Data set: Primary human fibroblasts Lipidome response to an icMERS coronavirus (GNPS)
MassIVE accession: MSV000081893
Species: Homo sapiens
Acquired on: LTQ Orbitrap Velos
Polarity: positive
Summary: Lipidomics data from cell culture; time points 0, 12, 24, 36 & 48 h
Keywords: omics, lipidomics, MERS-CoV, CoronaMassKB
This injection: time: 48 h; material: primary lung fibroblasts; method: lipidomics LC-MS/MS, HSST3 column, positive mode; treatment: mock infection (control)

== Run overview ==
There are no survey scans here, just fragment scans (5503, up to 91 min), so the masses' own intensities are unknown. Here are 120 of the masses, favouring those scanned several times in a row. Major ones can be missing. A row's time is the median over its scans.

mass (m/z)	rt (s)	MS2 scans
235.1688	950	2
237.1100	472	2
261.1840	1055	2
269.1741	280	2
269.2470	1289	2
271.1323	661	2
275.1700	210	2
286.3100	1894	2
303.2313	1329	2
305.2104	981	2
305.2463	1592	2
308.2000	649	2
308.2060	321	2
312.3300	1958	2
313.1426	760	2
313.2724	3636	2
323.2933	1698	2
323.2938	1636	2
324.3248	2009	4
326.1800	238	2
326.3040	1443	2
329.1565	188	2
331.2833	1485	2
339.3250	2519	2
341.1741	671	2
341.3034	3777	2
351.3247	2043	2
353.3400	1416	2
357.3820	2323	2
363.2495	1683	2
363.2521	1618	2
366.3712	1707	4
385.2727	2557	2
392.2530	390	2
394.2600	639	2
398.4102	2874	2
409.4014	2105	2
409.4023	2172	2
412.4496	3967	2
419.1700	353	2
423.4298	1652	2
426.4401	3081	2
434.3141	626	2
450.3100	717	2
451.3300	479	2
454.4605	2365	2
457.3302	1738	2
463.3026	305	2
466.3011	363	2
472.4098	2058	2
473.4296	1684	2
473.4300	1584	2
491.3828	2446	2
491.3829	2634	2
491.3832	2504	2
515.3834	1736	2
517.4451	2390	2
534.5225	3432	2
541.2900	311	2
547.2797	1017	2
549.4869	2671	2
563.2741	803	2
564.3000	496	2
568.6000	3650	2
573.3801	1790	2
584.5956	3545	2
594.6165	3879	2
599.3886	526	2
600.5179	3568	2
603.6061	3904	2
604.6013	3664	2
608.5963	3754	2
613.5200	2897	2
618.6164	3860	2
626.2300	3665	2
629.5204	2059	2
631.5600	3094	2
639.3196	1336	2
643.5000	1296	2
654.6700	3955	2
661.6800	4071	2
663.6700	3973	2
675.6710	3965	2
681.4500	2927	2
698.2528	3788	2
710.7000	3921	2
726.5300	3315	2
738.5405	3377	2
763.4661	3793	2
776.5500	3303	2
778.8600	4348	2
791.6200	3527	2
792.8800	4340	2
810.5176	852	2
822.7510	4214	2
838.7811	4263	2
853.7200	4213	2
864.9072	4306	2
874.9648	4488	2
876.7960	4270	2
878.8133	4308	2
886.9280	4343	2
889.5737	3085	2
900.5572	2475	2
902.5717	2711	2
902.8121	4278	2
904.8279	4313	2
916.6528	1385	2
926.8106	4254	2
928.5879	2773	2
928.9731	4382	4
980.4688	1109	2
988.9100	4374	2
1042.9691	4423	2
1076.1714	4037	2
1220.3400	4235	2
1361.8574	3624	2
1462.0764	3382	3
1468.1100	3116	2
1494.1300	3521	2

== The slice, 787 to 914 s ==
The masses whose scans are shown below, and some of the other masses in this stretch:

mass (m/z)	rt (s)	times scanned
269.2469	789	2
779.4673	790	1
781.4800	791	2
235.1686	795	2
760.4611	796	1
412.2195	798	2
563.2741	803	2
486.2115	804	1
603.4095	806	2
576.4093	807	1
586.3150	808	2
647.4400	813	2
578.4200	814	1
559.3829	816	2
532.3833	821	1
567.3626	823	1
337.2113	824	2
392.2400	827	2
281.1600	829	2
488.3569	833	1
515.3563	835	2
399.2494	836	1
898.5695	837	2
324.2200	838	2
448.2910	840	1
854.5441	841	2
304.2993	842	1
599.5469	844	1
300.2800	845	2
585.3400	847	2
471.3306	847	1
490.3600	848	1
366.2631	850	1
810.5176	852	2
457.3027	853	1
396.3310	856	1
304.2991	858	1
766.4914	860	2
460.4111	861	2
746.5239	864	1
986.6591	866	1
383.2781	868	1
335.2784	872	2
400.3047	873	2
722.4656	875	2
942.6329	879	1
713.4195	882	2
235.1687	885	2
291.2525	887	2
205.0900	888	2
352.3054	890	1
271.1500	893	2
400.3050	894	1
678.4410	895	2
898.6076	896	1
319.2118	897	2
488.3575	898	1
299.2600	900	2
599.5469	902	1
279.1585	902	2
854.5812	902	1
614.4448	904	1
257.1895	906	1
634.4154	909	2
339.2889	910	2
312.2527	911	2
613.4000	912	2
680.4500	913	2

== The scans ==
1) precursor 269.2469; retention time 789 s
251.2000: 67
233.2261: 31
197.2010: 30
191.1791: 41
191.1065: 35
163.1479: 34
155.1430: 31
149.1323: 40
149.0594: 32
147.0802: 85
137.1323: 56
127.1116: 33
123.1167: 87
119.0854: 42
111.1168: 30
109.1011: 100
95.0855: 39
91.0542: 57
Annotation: Precursor loses 2 H2O to 233.2261. Fragments: 137.1323 C10H17+, 123.1167 C9H15+, 109.1011 C8H13+, 91.0542 C7H7+. Ion C17H33O2+, likely [M+H]+ of C17H32O2; structure open. Estimated probability 0.84.

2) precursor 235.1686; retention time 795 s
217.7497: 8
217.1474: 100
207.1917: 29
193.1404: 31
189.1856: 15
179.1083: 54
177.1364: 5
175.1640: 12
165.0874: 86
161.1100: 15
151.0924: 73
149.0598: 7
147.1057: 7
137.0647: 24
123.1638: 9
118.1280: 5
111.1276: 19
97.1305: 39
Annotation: The ion is C15H23O2+. This scan alone may not settle the call. Some main peaks are unassigned, so the spectrum may be mixed.

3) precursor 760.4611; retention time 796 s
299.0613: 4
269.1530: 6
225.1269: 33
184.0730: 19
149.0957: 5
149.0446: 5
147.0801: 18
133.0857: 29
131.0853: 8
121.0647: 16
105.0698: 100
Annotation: Small ions: 133.0857 C6H13O3+, 131.0853 C10H11+, 121.0647 C8H9O+, 105.0698 C8H9+.

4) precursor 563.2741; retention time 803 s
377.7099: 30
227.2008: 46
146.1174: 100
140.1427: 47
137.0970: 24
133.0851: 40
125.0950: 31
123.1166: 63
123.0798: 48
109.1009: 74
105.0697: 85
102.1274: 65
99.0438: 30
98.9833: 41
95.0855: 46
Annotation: Small ions: 146.1174 C7H16NO2+, 123.1166 C9H15+, 109.1009 C8H13+, 105.0697 C8H9+, 102.1274 C6H16N+.

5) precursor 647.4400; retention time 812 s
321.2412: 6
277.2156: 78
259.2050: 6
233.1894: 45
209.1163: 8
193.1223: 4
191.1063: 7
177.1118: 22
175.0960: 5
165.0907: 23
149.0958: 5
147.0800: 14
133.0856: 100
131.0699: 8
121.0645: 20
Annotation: Small ions: 149.0958 C10H13O+. Formula candidates: C38H64O6P+, score 0.35; C40H59N2O5+, score 0.08.

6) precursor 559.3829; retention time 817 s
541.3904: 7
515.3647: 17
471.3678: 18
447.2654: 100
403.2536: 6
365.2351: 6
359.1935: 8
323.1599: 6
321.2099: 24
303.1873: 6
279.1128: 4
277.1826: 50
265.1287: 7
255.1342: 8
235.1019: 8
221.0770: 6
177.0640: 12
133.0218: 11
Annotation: The ion is C30H55O9+. This scan alone may not settle the call. Some main peaks are unassigned, so the spectrum may be mixed.

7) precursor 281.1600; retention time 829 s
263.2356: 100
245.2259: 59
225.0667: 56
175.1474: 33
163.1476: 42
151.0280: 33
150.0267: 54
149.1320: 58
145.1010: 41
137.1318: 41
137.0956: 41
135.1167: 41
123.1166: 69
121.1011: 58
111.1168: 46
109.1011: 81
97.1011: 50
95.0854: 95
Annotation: Small ions: 163.1476 C12H19+, 149.1320 C11H17+, 137.1318 C10H17+, 111.1168 C8H15+, 97.1011 C7H13+.

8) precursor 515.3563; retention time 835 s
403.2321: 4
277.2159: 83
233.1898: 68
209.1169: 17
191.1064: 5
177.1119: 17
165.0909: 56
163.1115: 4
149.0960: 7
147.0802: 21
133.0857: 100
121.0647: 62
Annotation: Tentatively CC(C)(C)CC(C)(C)c1ccc(OCCOCCOCCOCCOCCOCCOCCO)cc1 or a related isomer (C28H50O8, [M+H]+). Estimated probability 0.52.
Candidates for C28H50O8 [M+H]+, with the chance of each: 0.49 CC(C)(C)CC(C)(C)c1ccc(OCCOCCOCCOCCOCCOCCOCCO)cc1; 0.03 CCCCCCCCc1ccc(OCCOCCOCCOCCOCCOCCOCCO)cc1; 0.48 none of these

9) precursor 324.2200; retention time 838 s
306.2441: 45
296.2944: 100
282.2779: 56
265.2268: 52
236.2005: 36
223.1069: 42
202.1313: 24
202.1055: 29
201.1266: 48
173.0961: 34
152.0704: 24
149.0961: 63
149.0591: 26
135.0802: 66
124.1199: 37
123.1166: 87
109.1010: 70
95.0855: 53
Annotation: Small ions: 123.1166 C9H15+, 109.1010 C8H13+, 95.0855 C7H11+.

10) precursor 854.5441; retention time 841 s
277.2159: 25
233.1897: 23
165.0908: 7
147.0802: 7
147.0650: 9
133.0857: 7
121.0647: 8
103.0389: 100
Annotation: Tentatively CCCCCCCCc1ccc(OCCOCCOCCOCCOCCOCCOCCOCCOCCOCCOCCOCCOCCOCC(=O)O)cc1 or a related isomer (C42H76O16, [M+NH4]+). Estimated probability 0.51.

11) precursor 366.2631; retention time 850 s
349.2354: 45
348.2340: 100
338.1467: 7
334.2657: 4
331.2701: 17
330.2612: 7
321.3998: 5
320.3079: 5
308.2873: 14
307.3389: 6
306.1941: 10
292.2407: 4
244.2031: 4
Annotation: Tentative composition C21H36NO4+. Some main peaks are unassigned, so the spectrum may be mixed.

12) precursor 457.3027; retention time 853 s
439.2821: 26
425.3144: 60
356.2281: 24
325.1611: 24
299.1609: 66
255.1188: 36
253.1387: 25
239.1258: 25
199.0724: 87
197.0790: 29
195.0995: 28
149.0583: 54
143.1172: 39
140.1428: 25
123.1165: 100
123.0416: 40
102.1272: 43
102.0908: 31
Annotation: Small ions: 140.1428 C9H18N+, 123.1165 C9H15+, 102.1272 C6H16N+.

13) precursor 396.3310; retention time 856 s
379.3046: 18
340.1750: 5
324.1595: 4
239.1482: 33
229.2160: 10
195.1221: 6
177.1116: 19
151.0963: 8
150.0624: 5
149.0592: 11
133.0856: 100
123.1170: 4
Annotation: Ion C20H46NO6+, likely [M+NH4]+ of C20H42O6; structure open. Estimated probability 0.95. Likely class: Organooxygen compounds.
Candidates for C20H42O6 [M+NH4]+, with the chance of each: 0.31 2-[2-[2-[2-(2-decoxyethoxy)ethoxy]ethoxy]ethoxy]ethanol, CCCCCCCCCCOCCOCCOCCOCCOCCO; 0.05 CCCCCC(C)CCCOCCOCCOCCOCCOCCO; 0.05 CCCCCCC(C)CCOCCOCCOCCOCCOCCO; 0.04 CC(C)CCCCCCCOCCOCCOCCOCCOCCO; 0.03 CCCCCCCC(C)COCCOCCOCCOCCOCCO; 0.52 none of these

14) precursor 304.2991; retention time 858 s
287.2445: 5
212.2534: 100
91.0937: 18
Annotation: The ion is C21H38N+. This scan alone may not settle the call.

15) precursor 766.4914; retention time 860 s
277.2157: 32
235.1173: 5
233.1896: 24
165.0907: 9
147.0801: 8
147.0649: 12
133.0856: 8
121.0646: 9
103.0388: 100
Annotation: Tentatively CCCCCCCCc1ccc(OCCOCCOCCOCCOCCOCCOCCOCCOCCOCCOCCOCC(=O)O)cc1 or a related isomer (C38H68O14, [M+NH4]+). Estimated probability 0.51.
Candidates for C38H68O14 [M+NH4]+, with the chance of each: 0.20 CCCCCCCCc1ccc(OCCOCCOCCOCCOCCOCCOCCOCCOCCOCCOCCOCC(=O)O)cc1; 0.13 CC(C)(C)CC(C)(C)c1ccc(OCCOCCOCCOCCOCCOCCOCCOCCOCCOCCOCCOCC(=O)O)cc1 (in silico); 0.67 none of these

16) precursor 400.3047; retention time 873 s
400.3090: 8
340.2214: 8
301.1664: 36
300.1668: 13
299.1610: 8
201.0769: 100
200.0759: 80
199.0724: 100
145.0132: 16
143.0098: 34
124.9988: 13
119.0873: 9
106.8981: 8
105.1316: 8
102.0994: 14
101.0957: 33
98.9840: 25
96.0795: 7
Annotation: The ion is C22H42NO5+. This scan alone may not settle the call. Some main peaks are unassigned, so the spectrum may be mixed.

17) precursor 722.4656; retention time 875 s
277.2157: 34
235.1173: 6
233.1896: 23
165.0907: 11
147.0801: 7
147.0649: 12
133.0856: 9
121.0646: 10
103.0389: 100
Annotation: Tentatively CCCCCCCCc1ccc(OCCOCCOCCOCCOCCOCCOCCOCCOCCOCCOCC(=O)O)cc1 or a related isomer (C36H64O13, [M+NH4]+). Estimated probability 0.51.

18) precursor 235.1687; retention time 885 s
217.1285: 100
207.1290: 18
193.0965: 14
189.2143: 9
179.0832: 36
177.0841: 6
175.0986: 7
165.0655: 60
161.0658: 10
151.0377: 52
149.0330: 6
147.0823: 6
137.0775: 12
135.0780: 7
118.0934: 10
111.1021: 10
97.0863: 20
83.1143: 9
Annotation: The ion is C15H23O2+. This scan alone may not settle the call. Some main peaks are unassigned, so the spectrum may be mixed.

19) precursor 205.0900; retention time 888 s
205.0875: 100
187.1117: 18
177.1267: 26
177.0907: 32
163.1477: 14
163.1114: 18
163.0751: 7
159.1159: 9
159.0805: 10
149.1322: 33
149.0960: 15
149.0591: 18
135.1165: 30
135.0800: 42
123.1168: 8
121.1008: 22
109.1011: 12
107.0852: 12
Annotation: Small ions: 159.1159 C12H15+, 123.1168 C9H15+, 109.1011 C8H13+.

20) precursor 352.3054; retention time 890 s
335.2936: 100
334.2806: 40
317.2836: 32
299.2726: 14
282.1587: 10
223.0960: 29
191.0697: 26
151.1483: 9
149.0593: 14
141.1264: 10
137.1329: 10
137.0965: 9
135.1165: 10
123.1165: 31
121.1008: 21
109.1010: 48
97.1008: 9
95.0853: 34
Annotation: Small ions: 135.1165 C10H15+, 123.1165 C9H15+, 121.1008 C9H13+, 109.1010 C8H13+, 95.0853 C7H11+.

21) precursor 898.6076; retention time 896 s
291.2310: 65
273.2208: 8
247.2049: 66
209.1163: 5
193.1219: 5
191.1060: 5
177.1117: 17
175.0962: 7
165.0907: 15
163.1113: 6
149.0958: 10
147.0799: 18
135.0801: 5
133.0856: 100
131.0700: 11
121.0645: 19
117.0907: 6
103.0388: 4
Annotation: Tentatively CCCCCCCCCc1ccc(OCCOCCOCCOCCOCCOCCOCCOCCOCCOCCOCCOCCOCCOCCOCCO)cc1 or a related isomer (C45H84O16, [M+NH4]+). Estimated probability 0.52.
Candidates for C45H84O16 [M+NH4]+, with the chance of each: 0.16 CCCCCCCCCc1ccc(OCCOCCOCCOCCOCCOCCOCCOCCOCCOCCOCCOCCOCCOCCOCCO)cc1; 0.04 CCCCCC(C)(CC)c1ccc(OCCOCCOCCOCCOCCOCCOCCOCCOCCOCCOCCOCCOCCOCCOCCO)cc1; 0.80 none of these

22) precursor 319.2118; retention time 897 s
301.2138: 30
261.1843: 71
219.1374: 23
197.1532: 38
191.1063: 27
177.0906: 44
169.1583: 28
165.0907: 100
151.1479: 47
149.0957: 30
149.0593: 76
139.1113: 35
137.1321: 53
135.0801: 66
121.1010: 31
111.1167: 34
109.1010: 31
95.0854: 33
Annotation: Small ions: 151.1479 C11H19+, 137.1321 C10H17+, 111.1167 C8H15+, 109.1010 C8H13+, 95.0854 C7H11+. Formula candidates: C17H27N4O2+, score 0.27.

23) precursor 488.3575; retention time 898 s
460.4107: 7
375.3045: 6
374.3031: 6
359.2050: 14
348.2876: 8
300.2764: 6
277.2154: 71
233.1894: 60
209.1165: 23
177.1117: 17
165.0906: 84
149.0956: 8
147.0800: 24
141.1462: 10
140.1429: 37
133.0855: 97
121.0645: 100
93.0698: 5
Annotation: The ion is C26H50NO7+. Estimated probability 1.00. Likely class: Benzene and substituted derivatives.

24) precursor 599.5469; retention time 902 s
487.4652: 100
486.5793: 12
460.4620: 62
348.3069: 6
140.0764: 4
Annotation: The ion is C35H67N8+. This scan alone may not settle the call.

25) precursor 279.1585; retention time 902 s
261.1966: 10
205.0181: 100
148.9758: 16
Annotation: The ion is C16H23O4+. This scan alone may not settle the call. Some main peaks are unassigned, so the spectrum may be mixed.

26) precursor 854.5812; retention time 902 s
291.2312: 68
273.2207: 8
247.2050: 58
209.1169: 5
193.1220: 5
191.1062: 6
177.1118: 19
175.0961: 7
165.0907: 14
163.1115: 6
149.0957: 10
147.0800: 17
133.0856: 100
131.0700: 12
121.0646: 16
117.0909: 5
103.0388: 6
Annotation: Fragments: 291.2312 C19H31O2+, 247.2050 C17H27O+, 133.0856 C6H13O3+. Tentatively CCCCCCCCCc1ccc(OCCOCCOCCOCCOCCOCCOCCOCCOCCOCCOCCOCCOCCOCCO)cc1 or a related isomer (C43H80O15, [M+NH4]+). Estimated probability 0.52. Likely class: Phenol ethers.
Candidates for C43H80O15 [M+NH4]+, with the chance of each: 0.15 CCCCCCCCCc1ccc(OCCOCCOCCOCCOCCOCCOCCOCCOCCOCCOCCOCCOCCOCCO)cc1; 0.04 CCC(C)CCC(CC)c1ccc(OCCOCCOCCOCCOCCOCCOCCOCCOCCOCCOCCOCCOCCOCCO)cc1; 0.03 CCCCCCC(C)(C)c1ccc(OCCOCCOCCOCCOCCOCCOCCOCCOCCOCCOCCOCCOCCOCCO)cc1; 0.78 none of these

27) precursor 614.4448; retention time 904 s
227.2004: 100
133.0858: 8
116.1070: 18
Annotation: Peaks explained: 227.2004 C14H27O2+, 133.0858 C6H13O3+. Tentatively CCCCCCCCCCCC(=O)OCCOCCOCCOCCOCCOCCOCCOCCOCCO or a related isomer (C30H60O11, [M+NH4]+). Estimated probability 0.57.

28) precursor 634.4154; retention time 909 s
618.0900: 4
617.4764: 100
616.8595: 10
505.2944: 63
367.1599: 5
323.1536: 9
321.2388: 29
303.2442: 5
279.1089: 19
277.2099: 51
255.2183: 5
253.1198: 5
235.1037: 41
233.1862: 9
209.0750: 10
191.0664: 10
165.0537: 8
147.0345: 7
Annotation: The ion is C32H60NO11+. This scan alone may not settle the call. Some main peaks are unassigned, so the spectrum may be mixed.

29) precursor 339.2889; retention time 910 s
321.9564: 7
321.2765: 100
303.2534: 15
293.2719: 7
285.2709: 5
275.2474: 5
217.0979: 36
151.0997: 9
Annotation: The ion is C21H39O3+. This scan alone may not settle the call. Estimated probability 0.97.

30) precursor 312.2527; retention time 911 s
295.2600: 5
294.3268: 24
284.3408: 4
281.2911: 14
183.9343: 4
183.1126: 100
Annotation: Tentative composition C18H34NO3+. This scan alone may not settle the call. Some main peaks are unassigned, so the spectrum may be mixed.

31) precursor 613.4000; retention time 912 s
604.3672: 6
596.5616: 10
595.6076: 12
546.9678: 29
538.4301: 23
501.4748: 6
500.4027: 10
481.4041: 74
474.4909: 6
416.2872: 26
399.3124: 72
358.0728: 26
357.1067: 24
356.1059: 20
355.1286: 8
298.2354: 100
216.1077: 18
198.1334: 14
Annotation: Tentative composition C32H57N2O9+. This scan alone may not settle the call.

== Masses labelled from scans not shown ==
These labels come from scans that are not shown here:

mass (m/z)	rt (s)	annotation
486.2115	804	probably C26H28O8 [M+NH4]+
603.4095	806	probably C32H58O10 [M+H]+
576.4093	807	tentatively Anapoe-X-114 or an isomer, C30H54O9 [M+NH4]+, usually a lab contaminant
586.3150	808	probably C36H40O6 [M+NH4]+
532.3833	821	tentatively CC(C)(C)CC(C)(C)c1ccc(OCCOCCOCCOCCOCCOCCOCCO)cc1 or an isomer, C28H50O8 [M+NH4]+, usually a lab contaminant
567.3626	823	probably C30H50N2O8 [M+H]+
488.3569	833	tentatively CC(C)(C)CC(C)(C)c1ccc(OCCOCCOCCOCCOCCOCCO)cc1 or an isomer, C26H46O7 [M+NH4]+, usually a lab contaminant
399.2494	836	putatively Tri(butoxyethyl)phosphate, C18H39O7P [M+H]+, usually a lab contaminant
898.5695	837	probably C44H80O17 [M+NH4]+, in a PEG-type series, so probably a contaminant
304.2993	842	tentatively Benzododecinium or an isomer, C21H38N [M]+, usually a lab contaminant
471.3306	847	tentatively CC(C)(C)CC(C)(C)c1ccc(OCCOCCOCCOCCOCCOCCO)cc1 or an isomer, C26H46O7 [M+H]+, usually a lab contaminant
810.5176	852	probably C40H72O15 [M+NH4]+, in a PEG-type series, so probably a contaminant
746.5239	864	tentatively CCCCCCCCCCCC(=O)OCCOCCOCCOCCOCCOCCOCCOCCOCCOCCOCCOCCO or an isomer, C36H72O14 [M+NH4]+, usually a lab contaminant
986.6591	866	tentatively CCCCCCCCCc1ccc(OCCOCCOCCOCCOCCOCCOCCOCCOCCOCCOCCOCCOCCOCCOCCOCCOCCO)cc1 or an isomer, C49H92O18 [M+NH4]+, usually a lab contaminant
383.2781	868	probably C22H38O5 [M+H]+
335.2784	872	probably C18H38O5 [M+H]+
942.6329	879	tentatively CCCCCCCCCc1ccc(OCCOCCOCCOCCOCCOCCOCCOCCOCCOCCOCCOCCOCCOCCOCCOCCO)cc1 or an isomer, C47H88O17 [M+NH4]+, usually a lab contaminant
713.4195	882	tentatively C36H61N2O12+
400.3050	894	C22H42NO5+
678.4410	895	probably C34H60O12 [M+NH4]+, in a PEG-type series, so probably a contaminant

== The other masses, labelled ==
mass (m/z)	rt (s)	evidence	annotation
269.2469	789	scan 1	probably C17H32O2 [M+H]+
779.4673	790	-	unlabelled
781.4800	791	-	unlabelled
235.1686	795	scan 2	probably C15H23O2+ (the spectrum may be mixed)
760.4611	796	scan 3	unlabelled
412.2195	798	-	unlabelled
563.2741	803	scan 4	unlabelled
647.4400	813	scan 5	unlabelled
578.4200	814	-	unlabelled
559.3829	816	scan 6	probably C30H55O9+ (the spectrum may be mixed)
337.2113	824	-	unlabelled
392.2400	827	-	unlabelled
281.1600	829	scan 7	unlabelled
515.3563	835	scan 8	tentatively CC(C)(C)CC(C)(C)c1ccc(OCCOCCOCCOCCOCCOCCOCCO)cc1 or an isomer, C28H50O8 [M+H]+, usually a lab contaminant
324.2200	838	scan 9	unlabelled
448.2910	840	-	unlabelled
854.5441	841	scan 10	tentatively CCCCCCCCc1ccc(OCCOCCOCCOCCOCCOCCOCCOCCOCCOCCOCCOCCOCCOCC(=O)O)cc1 or an isomer, C42H76O16 [M+NH4]+, usually a lab contaminant
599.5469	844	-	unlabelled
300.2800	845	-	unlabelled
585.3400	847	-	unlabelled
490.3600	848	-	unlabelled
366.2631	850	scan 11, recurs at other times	tentatively C21H36NO4+ (the spectrum may be mixed) (perhaps background, or a peak's tail)
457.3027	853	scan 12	unlabelled
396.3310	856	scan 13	probably C20H42O6 [M+NH4]+
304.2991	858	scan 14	probably C21H38N+
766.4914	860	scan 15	tentatively CCCCCCCCc1ccc(OCCOCCOCCOCCOCCOCCOCCOCCOCCOCCOCCOCC(=O)O)cc1 or an isomer, C38H68O14 [M+NH4]+, usually a lab contaminant
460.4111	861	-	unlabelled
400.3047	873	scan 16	probably C22H42NO5+ (the spectrum may be mixed)
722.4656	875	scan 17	tentatively CCCCCCCCc1ccc(OCCOCCOCCOCCOCCOCCOCCOCCOCCOCCOCC(=O)O)cc1 or an isomer, C36H64O13 [M+NH4]+, usually a lab contaminant
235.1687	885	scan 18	probably C15H23O2+ (the spectrum may be mixed)
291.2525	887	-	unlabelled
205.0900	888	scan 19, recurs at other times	unlabelled (perhaps background, or a peak's tail)
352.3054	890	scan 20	unlabelled
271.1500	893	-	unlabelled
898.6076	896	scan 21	tentatively CCCCCCCCCc1ccc(OCCOCCOCCOCCOCCOCCOCCOCCOCCOCCOCCOCCOCCOCCOCCO)cc1 or an isomer, C45H84O16 [M+NH4]+, usually a lab contaminant
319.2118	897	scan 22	unlabelled
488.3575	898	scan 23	C26H50NO7+
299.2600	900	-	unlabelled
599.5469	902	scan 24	probably C35H67N8+
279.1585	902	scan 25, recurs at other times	probably C16H23O4+ (the spectrum may be mixed) (perhaps background, or a peak's tail)
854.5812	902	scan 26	tentatively CCCCCCCCCc1ccc(OCCOCCOCCOCCOCCOCCOCCOCCOCCOCCOCCOCCOCCOCCO)cc1 or an isomer, C43H80O15 [M+NH4]+, usually a lab contaminant
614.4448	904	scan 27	tentatively CCCCCCCCCCCC(=O)OCCOCCOCCOCCOCCOCCOCCOCCOCCO or an isomer, C30H60O11 [M+NH4]+, usually a lab contaminant
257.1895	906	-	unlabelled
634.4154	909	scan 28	probably C32H60NO11+ (the spectrum may be mixed), in a PEG-type series, so probably a contaminant
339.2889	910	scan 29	probably C21H39O3+
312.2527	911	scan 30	tentatively C18H34NO3+ (the spectrum may be mixed)
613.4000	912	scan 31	tentatively C32H57N2O9+
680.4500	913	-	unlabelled